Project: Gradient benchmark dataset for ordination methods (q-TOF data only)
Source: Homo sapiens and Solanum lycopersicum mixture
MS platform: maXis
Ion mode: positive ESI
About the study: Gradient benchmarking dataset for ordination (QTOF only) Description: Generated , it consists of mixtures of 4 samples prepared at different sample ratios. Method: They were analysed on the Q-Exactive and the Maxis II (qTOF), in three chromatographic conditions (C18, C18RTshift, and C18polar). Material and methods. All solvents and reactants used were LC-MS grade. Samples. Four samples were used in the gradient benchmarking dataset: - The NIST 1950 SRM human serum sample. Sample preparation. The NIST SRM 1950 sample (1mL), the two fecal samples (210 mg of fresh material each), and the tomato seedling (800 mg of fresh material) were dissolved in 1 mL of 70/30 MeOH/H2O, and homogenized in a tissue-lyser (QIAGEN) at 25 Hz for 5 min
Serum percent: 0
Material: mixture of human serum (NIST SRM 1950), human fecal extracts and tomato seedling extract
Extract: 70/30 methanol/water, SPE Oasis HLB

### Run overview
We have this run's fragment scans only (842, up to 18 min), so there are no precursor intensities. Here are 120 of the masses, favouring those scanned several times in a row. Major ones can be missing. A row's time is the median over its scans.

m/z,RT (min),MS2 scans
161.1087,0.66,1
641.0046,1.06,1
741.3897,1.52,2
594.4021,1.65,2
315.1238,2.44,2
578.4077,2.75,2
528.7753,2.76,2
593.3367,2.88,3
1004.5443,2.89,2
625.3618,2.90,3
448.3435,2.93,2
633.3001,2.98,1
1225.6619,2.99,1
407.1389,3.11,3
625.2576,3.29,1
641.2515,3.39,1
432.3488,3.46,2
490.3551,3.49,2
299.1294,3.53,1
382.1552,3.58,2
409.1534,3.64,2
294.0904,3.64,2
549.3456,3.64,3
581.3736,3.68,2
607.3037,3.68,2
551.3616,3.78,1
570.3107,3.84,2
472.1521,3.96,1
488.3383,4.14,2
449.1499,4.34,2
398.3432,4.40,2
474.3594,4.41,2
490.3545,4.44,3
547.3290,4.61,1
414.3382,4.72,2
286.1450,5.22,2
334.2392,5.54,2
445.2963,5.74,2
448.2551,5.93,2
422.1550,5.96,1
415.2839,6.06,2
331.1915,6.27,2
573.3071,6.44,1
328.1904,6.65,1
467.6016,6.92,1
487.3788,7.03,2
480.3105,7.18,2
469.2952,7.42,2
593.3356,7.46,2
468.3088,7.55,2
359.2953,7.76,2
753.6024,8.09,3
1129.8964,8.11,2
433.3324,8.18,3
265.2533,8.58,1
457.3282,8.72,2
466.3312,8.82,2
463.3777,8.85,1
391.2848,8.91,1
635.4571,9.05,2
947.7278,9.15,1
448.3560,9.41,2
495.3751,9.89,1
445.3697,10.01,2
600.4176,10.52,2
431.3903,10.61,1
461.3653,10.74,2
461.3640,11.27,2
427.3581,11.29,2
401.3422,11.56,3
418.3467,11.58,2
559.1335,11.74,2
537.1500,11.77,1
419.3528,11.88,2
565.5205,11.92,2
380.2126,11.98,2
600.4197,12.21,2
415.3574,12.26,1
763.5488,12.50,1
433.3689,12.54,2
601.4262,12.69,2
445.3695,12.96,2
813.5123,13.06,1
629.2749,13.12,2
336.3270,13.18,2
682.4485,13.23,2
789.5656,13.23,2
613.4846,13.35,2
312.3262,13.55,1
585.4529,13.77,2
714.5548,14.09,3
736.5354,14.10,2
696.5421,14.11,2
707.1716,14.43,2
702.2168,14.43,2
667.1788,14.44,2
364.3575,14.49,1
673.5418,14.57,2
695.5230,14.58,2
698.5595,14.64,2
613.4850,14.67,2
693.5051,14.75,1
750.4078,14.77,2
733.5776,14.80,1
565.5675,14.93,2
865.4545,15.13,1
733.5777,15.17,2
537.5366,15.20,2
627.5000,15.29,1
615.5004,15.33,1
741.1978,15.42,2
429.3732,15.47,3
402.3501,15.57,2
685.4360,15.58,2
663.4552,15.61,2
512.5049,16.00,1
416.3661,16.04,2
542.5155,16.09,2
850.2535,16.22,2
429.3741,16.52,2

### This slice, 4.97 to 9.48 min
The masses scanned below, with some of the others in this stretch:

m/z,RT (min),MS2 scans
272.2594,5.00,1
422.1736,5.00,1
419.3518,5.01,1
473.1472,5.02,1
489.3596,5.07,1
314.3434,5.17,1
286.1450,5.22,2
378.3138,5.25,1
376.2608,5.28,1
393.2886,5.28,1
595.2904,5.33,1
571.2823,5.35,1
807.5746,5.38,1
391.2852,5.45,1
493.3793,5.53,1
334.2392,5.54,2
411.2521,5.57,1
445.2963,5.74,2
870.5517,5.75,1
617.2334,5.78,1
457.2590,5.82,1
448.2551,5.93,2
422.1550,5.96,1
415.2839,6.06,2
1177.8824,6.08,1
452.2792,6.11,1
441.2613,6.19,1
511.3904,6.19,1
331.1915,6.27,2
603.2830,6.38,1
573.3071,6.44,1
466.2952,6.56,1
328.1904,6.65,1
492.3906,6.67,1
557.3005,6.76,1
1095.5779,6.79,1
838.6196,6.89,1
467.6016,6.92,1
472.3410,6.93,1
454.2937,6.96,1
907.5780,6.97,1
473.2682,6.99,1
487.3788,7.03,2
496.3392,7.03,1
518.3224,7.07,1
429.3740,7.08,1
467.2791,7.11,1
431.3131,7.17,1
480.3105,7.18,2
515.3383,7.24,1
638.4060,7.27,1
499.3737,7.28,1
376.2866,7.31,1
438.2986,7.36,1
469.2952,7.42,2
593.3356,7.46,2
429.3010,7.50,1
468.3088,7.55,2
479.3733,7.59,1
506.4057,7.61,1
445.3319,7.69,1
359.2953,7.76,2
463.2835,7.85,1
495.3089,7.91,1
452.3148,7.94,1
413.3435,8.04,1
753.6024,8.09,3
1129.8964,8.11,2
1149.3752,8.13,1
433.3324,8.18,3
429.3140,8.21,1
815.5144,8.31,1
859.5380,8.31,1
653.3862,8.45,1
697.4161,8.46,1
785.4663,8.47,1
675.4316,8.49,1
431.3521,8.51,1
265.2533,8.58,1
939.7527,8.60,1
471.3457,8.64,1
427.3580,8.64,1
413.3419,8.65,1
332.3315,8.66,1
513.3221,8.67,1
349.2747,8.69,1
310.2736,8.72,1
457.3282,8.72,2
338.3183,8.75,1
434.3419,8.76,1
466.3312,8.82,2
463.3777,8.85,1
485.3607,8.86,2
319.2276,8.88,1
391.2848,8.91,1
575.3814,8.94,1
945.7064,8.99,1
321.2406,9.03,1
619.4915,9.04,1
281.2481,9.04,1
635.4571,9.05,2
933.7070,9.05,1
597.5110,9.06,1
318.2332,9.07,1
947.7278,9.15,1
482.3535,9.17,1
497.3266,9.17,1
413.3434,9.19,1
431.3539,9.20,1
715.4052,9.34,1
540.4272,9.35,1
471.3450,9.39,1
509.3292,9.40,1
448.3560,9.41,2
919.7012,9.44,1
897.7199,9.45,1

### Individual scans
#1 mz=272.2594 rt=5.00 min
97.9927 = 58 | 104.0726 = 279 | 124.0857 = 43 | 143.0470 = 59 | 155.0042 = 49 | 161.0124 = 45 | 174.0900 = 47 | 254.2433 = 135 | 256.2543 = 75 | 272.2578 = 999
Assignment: Composition C16H34NO2+; not identified further.

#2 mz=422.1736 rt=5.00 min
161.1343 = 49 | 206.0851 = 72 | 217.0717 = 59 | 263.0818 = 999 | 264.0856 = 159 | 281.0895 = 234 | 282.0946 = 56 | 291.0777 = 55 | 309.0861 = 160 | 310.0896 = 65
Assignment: Likely formula C23H23N3O5 ([M+H]+, ion C23H24N3O5+). Estimated probability 0.85.
Peaks: 309.0861: C17H13N2O4+; 291.0777: C17H11N2O3+; 263.0818: C16H11N2O2+
Chance of each structure for C23H23N3O5 [M+H]+: CC(C)CC(NC(=O)c1cc2c([nH]c3ccccc32)c(-c2ccc(CO)o2)n1)C(=O)O (in silico) 0.11; CCC(C)C(NC(=O)c1cc2c([nH]c3ccccc32)c(-c2ccc(CO)o2)n1)C(=O)O (in silico) 0.08; something else 0.81

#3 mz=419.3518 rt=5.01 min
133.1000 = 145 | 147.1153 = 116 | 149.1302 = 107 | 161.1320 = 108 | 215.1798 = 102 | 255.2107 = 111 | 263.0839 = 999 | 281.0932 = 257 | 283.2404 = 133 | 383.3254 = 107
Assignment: Best ion formula, uncertain: C27H47O3+. This scan alone may not settle the call. Much of the strong signal is not assigned to this ion.

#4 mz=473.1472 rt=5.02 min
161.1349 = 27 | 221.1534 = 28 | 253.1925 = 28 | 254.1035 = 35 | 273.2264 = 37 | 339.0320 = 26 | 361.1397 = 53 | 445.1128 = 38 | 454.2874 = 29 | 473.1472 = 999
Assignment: [M+Na]+ of C22H27ClN2O6; best candidate, uncertain: N-acetylamlodipine, CCOC(=O)C1=C(COCCNC(C)=O)NC(C)=C(C(=O)OC)C1c1ccccc1Cl. Another ion of the same compound would help confirm this. Estimated probability 0.69.
Peaks: 473.1472: C22H27ClN2NaO6+ (precursor); 445.1128: C20H23ClN2NaO6+; 254.1035: C12H16NO5+; 221.1534: C14H21O2+

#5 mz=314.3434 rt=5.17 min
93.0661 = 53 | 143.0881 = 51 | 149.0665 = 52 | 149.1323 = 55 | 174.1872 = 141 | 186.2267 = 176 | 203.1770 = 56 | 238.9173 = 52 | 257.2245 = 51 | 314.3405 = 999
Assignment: Composition C20H44NO+; not identified further. This scan alone may not settle the call.

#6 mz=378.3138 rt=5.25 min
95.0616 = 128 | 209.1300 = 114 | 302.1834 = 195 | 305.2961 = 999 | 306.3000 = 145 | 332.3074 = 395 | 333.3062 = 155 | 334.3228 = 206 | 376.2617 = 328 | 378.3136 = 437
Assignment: Likely formula C22H39N3O2 ([M+H]+, ion C22H40N3O2+). This scan alone may not settle the call. Estimated probability 0.84.
Peaks: 378.3136: C22H40N3O2+ (precursor); 334.3228: C21H40N3+; 332.3074: C21H38N3+; 305.2961: C20H37N2+
Chance of each structure for C22H39N3O2 [M+H]+: CCCCCCCCCCCCCCCC1NC(C(=O)O)Cc2[nH]cnc21 (in silico) 0.16; something else 0.84

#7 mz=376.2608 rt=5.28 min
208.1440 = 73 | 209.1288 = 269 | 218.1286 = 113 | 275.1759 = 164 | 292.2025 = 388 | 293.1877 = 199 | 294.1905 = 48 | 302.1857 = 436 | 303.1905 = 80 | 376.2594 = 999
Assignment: [M+H]+ of C21H33N3O3; a weak lead is CC(C)(C)C(=O)Nc1cc(NC(=O)C(C)(C)C)cc(NC(=O)C(C)(C)C)c1 or something close to it. Estimated probability 0.52. Class: Benzene and substituted derivatives.
Peaks: 376.2594: C21H34N3O3+ (precursor); 302.1857: C17H24N3O2+; 293.1877: C16H25N2O3+; 292.2025: C16H26N3O2+; 275.1759: C16H23N2O2+; 218.1286: C12H16N3O+; 209.1288: C11H17N2O2+; 208.1440: C11H18N3O+
Chance of each structure for C21H33N3O3 [M+H]+: CC(C)(C)C(=O)Nc1cc(NC(=O)C(C)(C)C)cc(NC(=O)C(C)(C)C)c1 0.41; something else 0.59

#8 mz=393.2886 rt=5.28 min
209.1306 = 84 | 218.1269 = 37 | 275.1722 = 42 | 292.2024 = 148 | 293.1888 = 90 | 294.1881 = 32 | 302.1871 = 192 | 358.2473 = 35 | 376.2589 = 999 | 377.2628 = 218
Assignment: Comes out with scan 7, and together they fit one molecule, C21H33N3O3, as [M+H]+ there and [M+NH4]+ here. [M+NH4]+ of C21H33N3O3; a weak lead is CC(C)(C)C(=O)Nc1cc(NC(=O)C(C)(C)C)cc(NC(=O)C(C)(C)C)c1 or something close to it. Estimated probability 0.52. Class: Benzene and substituted derivatives.
Peaks: 376.2589: C21H34N3O3+; 302.1871: C19H26O3+•; 292.2024: C16H26N3O2+
Chance of each structure for C21H33N3O3 [M+NH4]+: CC(C)(C)C(=O)Nc1cc(NC(=O)C(C)(C)C)cc(NC(=O)C(C)(C)C)c1 0.39; N-[3,5-bis(2-methylbutanoylamino)phenyl]-2-methylbutanamide, CCC(C)C(=O)Nc1cc(NC(=O)C(C)CC)cc(NC(=O)C(C)CC)c1 0.05; something else 0.56

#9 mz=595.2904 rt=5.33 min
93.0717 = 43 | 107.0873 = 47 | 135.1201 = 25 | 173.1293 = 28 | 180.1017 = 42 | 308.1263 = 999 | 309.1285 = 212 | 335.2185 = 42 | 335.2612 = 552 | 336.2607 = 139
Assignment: Likely the lipid LPI 18:3 (C27H47O12P, [M+H]+). This scan alone may not settle the call. Estimated probability 0.71.
Peaks: 308.1263: C16H20O6+•

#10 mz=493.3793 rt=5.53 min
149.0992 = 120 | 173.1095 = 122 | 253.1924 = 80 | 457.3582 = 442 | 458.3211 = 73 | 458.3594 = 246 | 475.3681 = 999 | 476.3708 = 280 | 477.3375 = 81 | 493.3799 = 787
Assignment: Best ion formula, uncertain: C32H49N2O2+. Estimated probability 0.66.
Peaks: 493.3799: C32H49N2O2+ (precursor); 475.3681: C32H47N2O+; 457.3582: C32H45N2+; 253.1924: C14H25N2O2+

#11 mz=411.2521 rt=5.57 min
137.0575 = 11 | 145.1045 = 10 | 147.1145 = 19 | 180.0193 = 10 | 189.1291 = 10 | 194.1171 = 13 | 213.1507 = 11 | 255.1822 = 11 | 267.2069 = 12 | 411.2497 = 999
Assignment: Best ion formula, uncertain: C24H36NaO4+.

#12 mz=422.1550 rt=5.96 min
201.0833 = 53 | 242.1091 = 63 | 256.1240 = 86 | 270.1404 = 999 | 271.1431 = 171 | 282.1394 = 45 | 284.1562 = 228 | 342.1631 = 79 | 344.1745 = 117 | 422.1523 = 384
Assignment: [M+H]+ of C20H24FN3O4S; a weak lead is CC(C)c1nc(N(C)S(C)(=O)=O)nc(-c2ccc(F)cc2)c1C=CC1OCCO1 or something close to it. Estimated probability 0.52.
Peaks: 422.1523: C20H25FN3O4S+ (precursor); 344.1745: C19H24N2O4+•; 284.1562: C17H19FN3+; 282.1394: C17H17FN3+; 270.1404: C16H17FN3+; 256.1240: C15H15FN3+; 242.1091: C14H13FN3+; 201.0833: C12H10FN2+

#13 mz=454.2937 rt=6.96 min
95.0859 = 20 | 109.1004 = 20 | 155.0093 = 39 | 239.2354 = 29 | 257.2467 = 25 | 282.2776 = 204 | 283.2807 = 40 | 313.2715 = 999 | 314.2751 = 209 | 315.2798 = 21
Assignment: Fragments are those of a lysophosphatidylethanolamine. Mass fits LPE 16:0, C21H44NO7P, as [M+H]+.
Peaks: 282.2776: C18H36NO+

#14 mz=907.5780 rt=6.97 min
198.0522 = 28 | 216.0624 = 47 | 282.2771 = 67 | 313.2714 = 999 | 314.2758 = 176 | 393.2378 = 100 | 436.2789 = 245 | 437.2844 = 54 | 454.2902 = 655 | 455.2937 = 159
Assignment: Appears at about the same time as scan 13, and the two masses fit one molecule, C21H44NO7P, as [M+H]+ there and [2M+H]+ here. So this ion is probably C42H89N2O14P2+.

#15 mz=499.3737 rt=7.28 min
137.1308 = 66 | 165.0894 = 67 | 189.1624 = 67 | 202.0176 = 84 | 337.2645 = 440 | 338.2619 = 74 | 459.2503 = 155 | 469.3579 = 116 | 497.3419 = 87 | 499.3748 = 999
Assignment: No confident match or formula.

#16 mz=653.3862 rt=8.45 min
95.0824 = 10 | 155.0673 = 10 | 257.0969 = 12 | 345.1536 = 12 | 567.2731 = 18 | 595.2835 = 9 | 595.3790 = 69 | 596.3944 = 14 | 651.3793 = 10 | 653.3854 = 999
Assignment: Best ion formula, uncertain: C33H58NaO11+. Another ion of the same compound would help confirm this. Estimated probability 0.52.
Peaks: 596.3944: C33H56O9+•; 595.3790: C31H56NaO9+; 257.0969: C19H13O+; 155.0673: C6H12NaO3+

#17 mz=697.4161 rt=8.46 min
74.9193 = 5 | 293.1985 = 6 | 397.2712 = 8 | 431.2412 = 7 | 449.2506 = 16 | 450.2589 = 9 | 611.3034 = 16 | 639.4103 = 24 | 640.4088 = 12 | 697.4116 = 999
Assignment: [M+Na]+ of C35H62O12; a weak lead is CCCCCCCCCc1ccc(OCCOCCOCCOCCOCCOCCOCCOCCOCCOCC(=O)O)cc1 or something close to it. Another ion of the same compound would help confirm this. Estimated probability 0.50.
Peaks: 697.4116: C35H62NaO12+ (precursor); 611.3034: C29H48NaO12+; 450.2589: C23H39NaO7+•; 449.2506: C23H38NaO7+; 431.2412: C23H36NaO6+; 397.2712: C24H38NaO3+

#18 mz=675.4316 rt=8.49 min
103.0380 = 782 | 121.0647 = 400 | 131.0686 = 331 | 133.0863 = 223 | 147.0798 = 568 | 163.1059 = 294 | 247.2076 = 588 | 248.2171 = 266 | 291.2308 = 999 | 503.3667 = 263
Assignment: Appears at about the same time as scan 17, and the two masses fit one molecule, C35H62O12, as [M+Na]+ there and [M+H]+ here. From this scan alone: By mass alone: 133.0863 C6H13O3+. Possible markers: 133.0863 (polyethylene glycol unit).

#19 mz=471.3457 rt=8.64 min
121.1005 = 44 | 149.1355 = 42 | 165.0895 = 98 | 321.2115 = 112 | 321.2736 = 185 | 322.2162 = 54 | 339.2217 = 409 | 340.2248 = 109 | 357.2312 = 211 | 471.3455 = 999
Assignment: Composition C28H48NaO4+; not identified further. Another ion of the same compound would help confirm this.

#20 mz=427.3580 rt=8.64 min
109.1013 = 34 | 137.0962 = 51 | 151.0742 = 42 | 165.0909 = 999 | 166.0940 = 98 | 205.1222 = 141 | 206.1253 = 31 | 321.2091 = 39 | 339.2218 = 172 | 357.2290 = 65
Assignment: Likely formula C29H46O2 ([M+H]+, ion C29H47O2+). Estimated probability 0.73.
Peaks: 205.1222: C13H17O2+; 165.0909: C10H13O2+; 137.0962: C9H13O+

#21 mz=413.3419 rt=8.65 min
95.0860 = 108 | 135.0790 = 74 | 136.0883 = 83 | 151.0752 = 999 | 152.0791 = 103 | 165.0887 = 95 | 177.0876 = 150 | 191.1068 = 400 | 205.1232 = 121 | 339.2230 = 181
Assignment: Likely formula C28H44O2 ([M+H]+, ion C28H45O2+). Estimated probability 0.78.
Peaks: 205.1232: C13H17O2+; 191.1068: C12H15O2+; 151.0752: C9H11O2+; 95.0860: C7H11+
Chance of each structure for C28H44O2 [M+H]+: CC(C)=CCCC(C)CCCC(C)=CCCC1(C)CCc2cc(O)c(C)c(C)c2O1 0.22; CC(=CCCC1(C)CCc2c(C)c(O)cc(C)c2O1)CCC=C(C)CCCC(C)C 0.05; CC(=CCCC1(C)CCc2cc(O)c(C)c(C)c2O1)CCC=C(C)CCCC(C)C (in silico) 0.03; something else 0.70

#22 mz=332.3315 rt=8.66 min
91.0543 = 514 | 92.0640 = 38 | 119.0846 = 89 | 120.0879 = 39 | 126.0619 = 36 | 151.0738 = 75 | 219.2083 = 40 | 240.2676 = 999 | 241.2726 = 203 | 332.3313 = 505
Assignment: [M]+ of C23H42N; a weak lead is Benzyl-dimethyl-tetradecylammonium, CCCCCCCCCCCCCC[N+](C)(C)Cc1ccccc1 or something close to it. This scan alone may not settle the call. Estimated probability 0.60.
Peaks: 332.3313: C23H42N+ (precursor); 240.2676: C16H34N+; 119.0846: C9H11+; 91.0543: C7H7+
Chance of each structure for C23H42N [M]+: Benzyl-dimethyl-tetradecylammonium, CCCCCCCCCCCCCC[N+](C)(C)Cc1ccccc1 0.26; something else 0.74

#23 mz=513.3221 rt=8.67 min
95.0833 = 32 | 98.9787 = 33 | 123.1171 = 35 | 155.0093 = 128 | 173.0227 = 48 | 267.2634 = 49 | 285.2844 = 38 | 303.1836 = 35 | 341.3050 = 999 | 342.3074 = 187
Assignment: Tentatively the lipid LPG 18:0 (C24H49O9P, [M+H]+). This scan alone may not settle the call. Estimated probability 0.60.
Peaks: 341.3050: C21H41O3+

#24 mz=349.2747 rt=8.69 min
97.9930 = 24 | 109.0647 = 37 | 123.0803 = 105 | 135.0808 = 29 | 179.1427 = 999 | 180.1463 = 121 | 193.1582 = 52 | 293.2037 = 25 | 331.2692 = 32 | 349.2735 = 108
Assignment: Likely formula C22H36O3 ([M+H]+, ion C22H37O3+). This scan alone may not settle the call. Estimated probability 0.77.
Peaks: 349.2735: C22H37O3+ (precursor); 193.1582: C13H21O+; 179.1427: C12H19O+; 123.0803: C8H11O+

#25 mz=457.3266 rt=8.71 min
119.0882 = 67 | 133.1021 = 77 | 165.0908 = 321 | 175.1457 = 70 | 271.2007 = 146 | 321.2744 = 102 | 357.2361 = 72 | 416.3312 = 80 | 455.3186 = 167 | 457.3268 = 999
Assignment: By mass alone: 133.1021 C10H13+.

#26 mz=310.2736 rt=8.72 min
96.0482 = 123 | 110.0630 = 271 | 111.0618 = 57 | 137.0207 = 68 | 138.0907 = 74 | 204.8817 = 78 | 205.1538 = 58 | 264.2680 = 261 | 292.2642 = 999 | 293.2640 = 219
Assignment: Best ion formula, uncertain: C19H36NO2+. Estimated probability 0.84.
Peaks: 292.2642: C19H34NO+; 264.2680: C18H34N+; 138.0907: C8H12NO+

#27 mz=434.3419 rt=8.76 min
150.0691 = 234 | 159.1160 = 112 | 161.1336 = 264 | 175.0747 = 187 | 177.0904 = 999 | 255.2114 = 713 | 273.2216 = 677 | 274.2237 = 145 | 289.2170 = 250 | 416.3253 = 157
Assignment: By mass alone: 159.1160 C12H15+.

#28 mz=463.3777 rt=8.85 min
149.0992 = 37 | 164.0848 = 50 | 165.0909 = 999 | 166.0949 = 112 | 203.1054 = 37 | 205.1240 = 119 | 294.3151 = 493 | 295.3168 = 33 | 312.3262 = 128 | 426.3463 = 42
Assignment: Best ion formula, uncertain: C29H51O4+. Another ion of the same compound would help confirm this. Estimated probability 0.55.
Peaks: 165.0909: C10H13O2+

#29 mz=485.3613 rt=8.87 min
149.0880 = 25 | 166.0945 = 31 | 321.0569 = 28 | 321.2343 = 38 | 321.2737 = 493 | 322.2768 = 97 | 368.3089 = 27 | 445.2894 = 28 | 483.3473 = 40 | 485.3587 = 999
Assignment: Composition C29H50NaO4+; not identified further. Another ion of the same compound would help confirm this.

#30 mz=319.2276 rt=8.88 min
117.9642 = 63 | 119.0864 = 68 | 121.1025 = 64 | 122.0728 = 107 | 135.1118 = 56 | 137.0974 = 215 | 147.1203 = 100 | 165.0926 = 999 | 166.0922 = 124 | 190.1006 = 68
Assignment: Best ion formula, uncertain: C20H31O3+. This scan alone may not settle the call.

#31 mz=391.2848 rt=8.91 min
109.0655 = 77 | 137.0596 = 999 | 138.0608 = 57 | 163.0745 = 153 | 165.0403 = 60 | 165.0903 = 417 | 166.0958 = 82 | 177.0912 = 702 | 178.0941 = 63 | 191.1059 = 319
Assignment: Likely formula C24H38O4 ([M+H]+, ion C24H39O4+). Estimated probability 0.79.
Peaks: 191.1059: C12H15O2+; 177.0912: C11H13O2+; 165.0903: C10H13O2+; 163.0745: C10H11O2+; 137.0596: C8H9O2+; 109.0655: C7H9O+

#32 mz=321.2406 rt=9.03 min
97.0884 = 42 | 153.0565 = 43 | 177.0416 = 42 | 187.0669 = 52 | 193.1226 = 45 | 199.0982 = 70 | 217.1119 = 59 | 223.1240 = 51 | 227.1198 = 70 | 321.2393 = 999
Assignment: Best ion formula, uncertain: C18H34NaO3+. This scan alone may not settle the call.

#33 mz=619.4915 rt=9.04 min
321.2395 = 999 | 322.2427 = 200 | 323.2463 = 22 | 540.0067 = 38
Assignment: Best ion formula, uncertain: C36H68NaO6+. Estimated probability 0.82.
Peaks: 321.2395: C18H34NaO3+

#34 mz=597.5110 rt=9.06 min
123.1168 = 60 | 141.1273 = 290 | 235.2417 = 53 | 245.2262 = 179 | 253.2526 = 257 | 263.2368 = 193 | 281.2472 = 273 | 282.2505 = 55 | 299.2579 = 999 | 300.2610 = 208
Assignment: Composition C36H69O6+; not identified further. Estimated probability 1.00. Class: Fatty Acyls.
Peaks: 299.2579: C18H35O3+; 281.2472: C18H33O2+; 263.2368: C18H31O+; 253.2526: C17H33O+; 245.2262: C18H29+; 235.2417: C17H31+; 141.1273: C9H17O+; 123.1168: C9H15+

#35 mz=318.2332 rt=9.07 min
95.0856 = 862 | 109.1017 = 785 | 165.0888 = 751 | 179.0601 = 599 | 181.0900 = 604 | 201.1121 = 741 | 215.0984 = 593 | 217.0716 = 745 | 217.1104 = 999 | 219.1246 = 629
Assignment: By mass alone: 109.1017 C8H13+, 95.0856 C7H11+.

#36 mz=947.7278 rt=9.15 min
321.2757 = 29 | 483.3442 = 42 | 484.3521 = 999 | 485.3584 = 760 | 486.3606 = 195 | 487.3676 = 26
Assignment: Best ion formula, uncertain: C58H100NaO8+. Another ion of the same compound would help confirm this. Estimated probability 0.57.
Peaks: 485.3584: C29H50NaO4+

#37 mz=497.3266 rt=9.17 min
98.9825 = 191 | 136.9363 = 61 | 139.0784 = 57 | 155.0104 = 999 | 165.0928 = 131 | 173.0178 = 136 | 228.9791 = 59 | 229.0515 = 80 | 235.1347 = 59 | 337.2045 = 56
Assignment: Likely formula C24H49O8P ([M+H]+, ion C24H50O8P+). Estimated probability 0.82. Class: Glycerophospholipids. This scan alone may not settle the call.
Peaks: 155.0104: C3H8O5P+

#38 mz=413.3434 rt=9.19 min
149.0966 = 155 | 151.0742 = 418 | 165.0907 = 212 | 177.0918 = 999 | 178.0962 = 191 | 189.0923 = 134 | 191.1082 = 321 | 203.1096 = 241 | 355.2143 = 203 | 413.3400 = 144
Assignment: Best ion formula, uncertain: C28H45O2+. This scan alone may not settle the call.

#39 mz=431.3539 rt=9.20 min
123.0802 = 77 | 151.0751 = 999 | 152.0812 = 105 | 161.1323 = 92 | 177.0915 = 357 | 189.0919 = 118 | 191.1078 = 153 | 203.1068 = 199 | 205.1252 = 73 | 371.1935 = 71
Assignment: Best ion formula, uncertain: C28H47O3+. Estimated probability 0.59.
Peaks: 203.1068: C13H15O2+; 189.0919: C12H13O2+; 177.0915: C11H13O2+; 161.1323: C12H17+; 151.0751: C9H11O2+; 123.0802: C8H11O+

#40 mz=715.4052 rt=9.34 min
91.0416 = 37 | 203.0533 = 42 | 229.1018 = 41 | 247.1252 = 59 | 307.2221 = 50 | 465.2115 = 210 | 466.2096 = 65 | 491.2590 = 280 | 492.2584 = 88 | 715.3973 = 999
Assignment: No confident match or formula.

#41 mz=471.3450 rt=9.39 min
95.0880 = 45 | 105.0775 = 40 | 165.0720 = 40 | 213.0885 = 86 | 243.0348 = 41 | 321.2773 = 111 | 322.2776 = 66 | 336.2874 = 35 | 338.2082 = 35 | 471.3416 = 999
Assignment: Best ion formula, uncertain: C28H48NaO4+. This scan alone may not settle the call.

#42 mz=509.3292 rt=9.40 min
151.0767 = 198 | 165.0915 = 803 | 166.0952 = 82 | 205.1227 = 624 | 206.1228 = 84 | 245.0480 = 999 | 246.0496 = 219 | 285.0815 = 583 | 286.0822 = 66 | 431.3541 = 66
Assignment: Likely formula C29H48O5S ([M+H]+, ion C29H49O5S+). Estimated probability 0.84.
Peaks: 431.3541: C28H47O3+; 245.0480: C10H13O5S+; 205.1227: C13H17O2+; 165.0915: C10H13O2+
Chance of each structure for C29H48O5S [M+H]+: Cc1c(C)c2c(c(C)c1OS(=O)(=O)O)CCC(C)(C=CCC(C)CCCC(C)CCCC(C)C)O2 (in silico) 0.10; something else 0.90

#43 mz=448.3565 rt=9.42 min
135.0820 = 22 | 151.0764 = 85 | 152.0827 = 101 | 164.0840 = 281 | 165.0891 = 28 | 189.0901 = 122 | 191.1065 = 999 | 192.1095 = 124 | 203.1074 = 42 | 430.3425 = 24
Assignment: Formula candidates: C24H51NO4P+ 0.56; C26H46N3O3+ 0.14. If right, neutral C24H50NO4P, [M+H]+.

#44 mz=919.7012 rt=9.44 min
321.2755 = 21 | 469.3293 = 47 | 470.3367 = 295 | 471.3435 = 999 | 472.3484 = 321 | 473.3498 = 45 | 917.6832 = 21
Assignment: Best ion formula, uncertain: C56H96NaO8+. Estimated probability 0.79.
Peaks: 471.3435: C28H48NaO4+

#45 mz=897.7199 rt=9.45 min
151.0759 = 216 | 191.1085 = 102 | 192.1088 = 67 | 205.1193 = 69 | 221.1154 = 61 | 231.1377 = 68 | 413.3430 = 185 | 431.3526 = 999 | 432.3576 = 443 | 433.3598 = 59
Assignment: Best ion formula, uncertain: C56H97O8+. Estimated probability 0.61.
Peaks: 431.3526: C28H47O3+; 413.3430: C28H45O2+; 231.1377: C15H19O2+; 151.0759: C9H11O2+

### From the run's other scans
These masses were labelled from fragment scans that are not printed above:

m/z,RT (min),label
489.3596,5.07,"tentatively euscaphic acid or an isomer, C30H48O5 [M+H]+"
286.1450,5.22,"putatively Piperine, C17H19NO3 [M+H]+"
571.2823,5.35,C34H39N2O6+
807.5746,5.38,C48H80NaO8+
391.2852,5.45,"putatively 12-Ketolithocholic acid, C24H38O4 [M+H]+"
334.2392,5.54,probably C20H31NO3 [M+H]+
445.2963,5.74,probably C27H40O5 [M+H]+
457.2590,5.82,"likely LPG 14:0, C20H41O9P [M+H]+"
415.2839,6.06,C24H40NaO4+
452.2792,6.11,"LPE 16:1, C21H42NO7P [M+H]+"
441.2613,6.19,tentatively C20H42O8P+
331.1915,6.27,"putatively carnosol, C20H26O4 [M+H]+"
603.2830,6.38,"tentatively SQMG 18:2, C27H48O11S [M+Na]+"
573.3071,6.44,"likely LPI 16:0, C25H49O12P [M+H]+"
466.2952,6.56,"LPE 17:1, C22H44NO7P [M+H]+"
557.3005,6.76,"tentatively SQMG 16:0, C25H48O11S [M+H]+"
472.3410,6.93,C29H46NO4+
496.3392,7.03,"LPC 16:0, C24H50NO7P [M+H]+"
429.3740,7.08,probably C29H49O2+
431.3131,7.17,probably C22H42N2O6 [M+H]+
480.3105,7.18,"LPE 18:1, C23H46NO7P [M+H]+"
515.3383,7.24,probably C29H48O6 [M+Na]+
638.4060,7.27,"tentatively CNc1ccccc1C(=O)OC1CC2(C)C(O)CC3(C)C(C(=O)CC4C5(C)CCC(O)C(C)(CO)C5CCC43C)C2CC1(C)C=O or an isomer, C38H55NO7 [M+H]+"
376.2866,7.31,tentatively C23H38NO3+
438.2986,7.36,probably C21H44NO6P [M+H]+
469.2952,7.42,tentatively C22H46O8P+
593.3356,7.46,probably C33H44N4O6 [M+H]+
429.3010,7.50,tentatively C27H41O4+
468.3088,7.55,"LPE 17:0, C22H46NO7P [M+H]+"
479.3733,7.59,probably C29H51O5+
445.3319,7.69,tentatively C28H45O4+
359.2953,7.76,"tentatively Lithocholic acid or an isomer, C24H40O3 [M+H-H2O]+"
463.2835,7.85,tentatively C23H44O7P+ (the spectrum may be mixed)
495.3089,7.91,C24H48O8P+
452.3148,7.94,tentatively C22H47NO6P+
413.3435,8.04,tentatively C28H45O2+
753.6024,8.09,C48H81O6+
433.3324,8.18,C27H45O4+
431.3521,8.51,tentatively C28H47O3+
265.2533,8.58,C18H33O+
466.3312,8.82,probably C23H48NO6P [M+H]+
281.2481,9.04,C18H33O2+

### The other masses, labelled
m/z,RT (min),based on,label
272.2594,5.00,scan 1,probably C16H34NO2+
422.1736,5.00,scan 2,probably C23H23N3O5 [M+H]+
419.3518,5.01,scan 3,tentatively C27H47O3+ (the spectrum may be mixed)
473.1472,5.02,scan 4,"tentatively N-acetylamlodipine, C22H27ClN2O6 [M+Na]+"
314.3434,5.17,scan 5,probably C20H44NO+
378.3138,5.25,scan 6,probably C22H39N3O2 [M+H]+
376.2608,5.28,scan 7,"tentatively CC(C)(C)C(=O)Nc1cc(NC(=O)C(C)(C)C)cc(NC(=O)C(C)(C)C)c1 or an isomer, C21H33N3O3 [M+H]+, usually a lab contaminant"
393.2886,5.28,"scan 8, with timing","probably [M+NH4]+ of the molecule that gives 376.2608 (C21H33N3O3), usually a lab contaminant"
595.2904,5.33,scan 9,"likely LPI 18:3, C27H47O12P [M+H]+"
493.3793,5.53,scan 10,tentatively C32H49N2O2+
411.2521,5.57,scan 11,tentatively C24H36NaO4+
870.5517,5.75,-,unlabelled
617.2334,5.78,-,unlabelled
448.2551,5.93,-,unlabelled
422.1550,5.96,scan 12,"tentatively CC(C)c1nc(N(C)S(C)(=O)=O)nc(-c2ccc(F)cc2)c1C=CC1OCCO1 or an isomer, C20H24FN3O4S [M+H]+"
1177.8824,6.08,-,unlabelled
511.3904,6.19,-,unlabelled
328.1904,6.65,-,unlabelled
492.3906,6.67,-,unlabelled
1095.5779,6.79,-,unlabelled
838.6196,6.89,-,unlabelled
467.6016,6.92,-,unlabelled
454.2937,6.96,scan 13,"LPE 16:0, C21H44NO7P [M+H]+"
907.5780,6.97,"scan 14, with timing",probably [2M+H]+ of the molecule that gives 454.2937 (LPE 16:0)
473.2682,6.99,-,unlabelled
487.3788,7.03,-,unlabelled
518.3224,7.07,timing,probably [M+Na]+ of the molecule that gives 496.3392 (LPC 16:0)
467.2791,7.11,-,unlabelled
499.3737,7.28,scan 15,unlabelled
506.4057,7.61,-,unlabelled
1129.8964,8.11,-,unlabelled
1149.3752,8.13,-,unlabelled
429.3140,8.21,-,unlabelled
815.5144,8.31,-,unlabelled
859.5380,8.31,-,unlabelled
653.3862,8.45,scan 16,tentatively C33H58NaO11+
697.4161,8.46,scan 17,"tentatively CCCCCCCCCc1ccc(OCCOCCOCCOCCOCCOCCOCCOCCOCCOCC(=O)O)cc1 or an isomer, C35H62O12 [M+Na]+, usually a lab contaminant"
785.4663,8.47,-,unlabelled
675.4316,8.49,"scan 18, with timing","probably [M+H]+ of the molecule that gives 697.4161 (C35H62O12), usually a lab contaminant"
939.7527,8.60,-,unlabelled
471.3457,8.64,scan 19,probably C28H48NaO4+
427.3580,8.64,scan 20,probably C29H46O2 [M+H]+
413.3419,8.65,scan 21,probably C28H44O2 [M+H]+
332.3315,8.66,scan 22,"tentatively Benzyl-dimethyl-tetradecylammonium or an isomer, C23H42N [M]+, usually a lab contaminant"
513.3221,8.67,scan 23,"tentatively LPG 18:0, C24H49O9P [M+H]+"
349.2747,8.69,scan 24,probably C22H36O3 [M+H]+
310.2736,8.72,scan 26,tentatively C19H36NO2+
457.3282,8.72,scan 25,unlabelled
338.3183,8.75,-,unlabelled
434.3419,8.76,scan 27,unlabelled
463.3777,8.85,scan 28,tentatively C29H51O4+
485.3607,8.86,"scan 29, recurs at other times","probably C29H50NaO4+ (perhaps background, or a peak's tail)"
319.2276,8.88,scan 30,tentatively C20H31O3+
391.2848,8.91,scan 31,probably C24H38O4 [M+H]+
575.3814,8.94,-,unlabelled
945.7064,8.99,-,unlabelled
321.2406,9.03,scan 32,tentatively C18H34NaO3+
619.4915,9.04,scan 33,tentatively C36H68NaO6+
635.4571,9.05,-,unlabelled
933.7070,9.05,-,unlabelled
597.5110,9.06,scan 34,C36H69O6+
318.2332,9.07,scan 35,unlabelled
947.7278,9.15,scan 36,tentatively C58H100NaO8+
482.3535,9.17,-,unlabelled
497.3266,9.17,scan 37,probably C24H49O8P [M+H]+
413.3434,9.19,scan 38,tentatively C28H45O2+
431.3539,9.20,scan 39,tentatively C28H47O3+
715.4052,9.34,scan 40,unlabelled
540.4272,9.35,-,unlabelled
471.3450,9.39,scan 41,tentatively C28H48NaO4+
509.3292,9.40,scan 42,probably C29H48O5S [M+H]+
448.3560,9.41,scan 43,unlabelled
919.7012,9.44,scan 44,tentatively C56H96NaO8+
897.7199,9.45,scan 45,tentatively C56H97O8+

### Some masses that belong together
- At 5.28 min, 2 masses probably come from one molecule, tentatively CC(C)(C)C(=O)Nc1cc(NC(=O)C(C)(C)C)cc(NC(=O)C(C)(C)C)c1 or an isomer (C21H33N3O3), usually a lab contaminant: 376.2608 [M+H]+ and 393.2886 [M+NH4]+.
- At 6.96 min, 2 masses probably come from one molecule, LPE 16:0 (C21H44NO7P): 454.2937 [M+H]+ and 907.5780 [2M+H]+.
- At 7.03 min, 2 masses probably come from one molecule, LPC 16:0 (C24H50NO7P): 496.3392 [M+H]+ and 518.3224 [M+Na]+.
- At 8.46 min, 2 masses probably come from one molecule, tentatively CCCCCCCCCc1ccc(OCCOCCOCCOCCOCCOCCOCCOCCOCCOCC(=O)O)cc1 or an isomer (C35H62O12), usually a lab contaminant: 697.4161 [M+Na]+ and 675.4316 [M+H]+.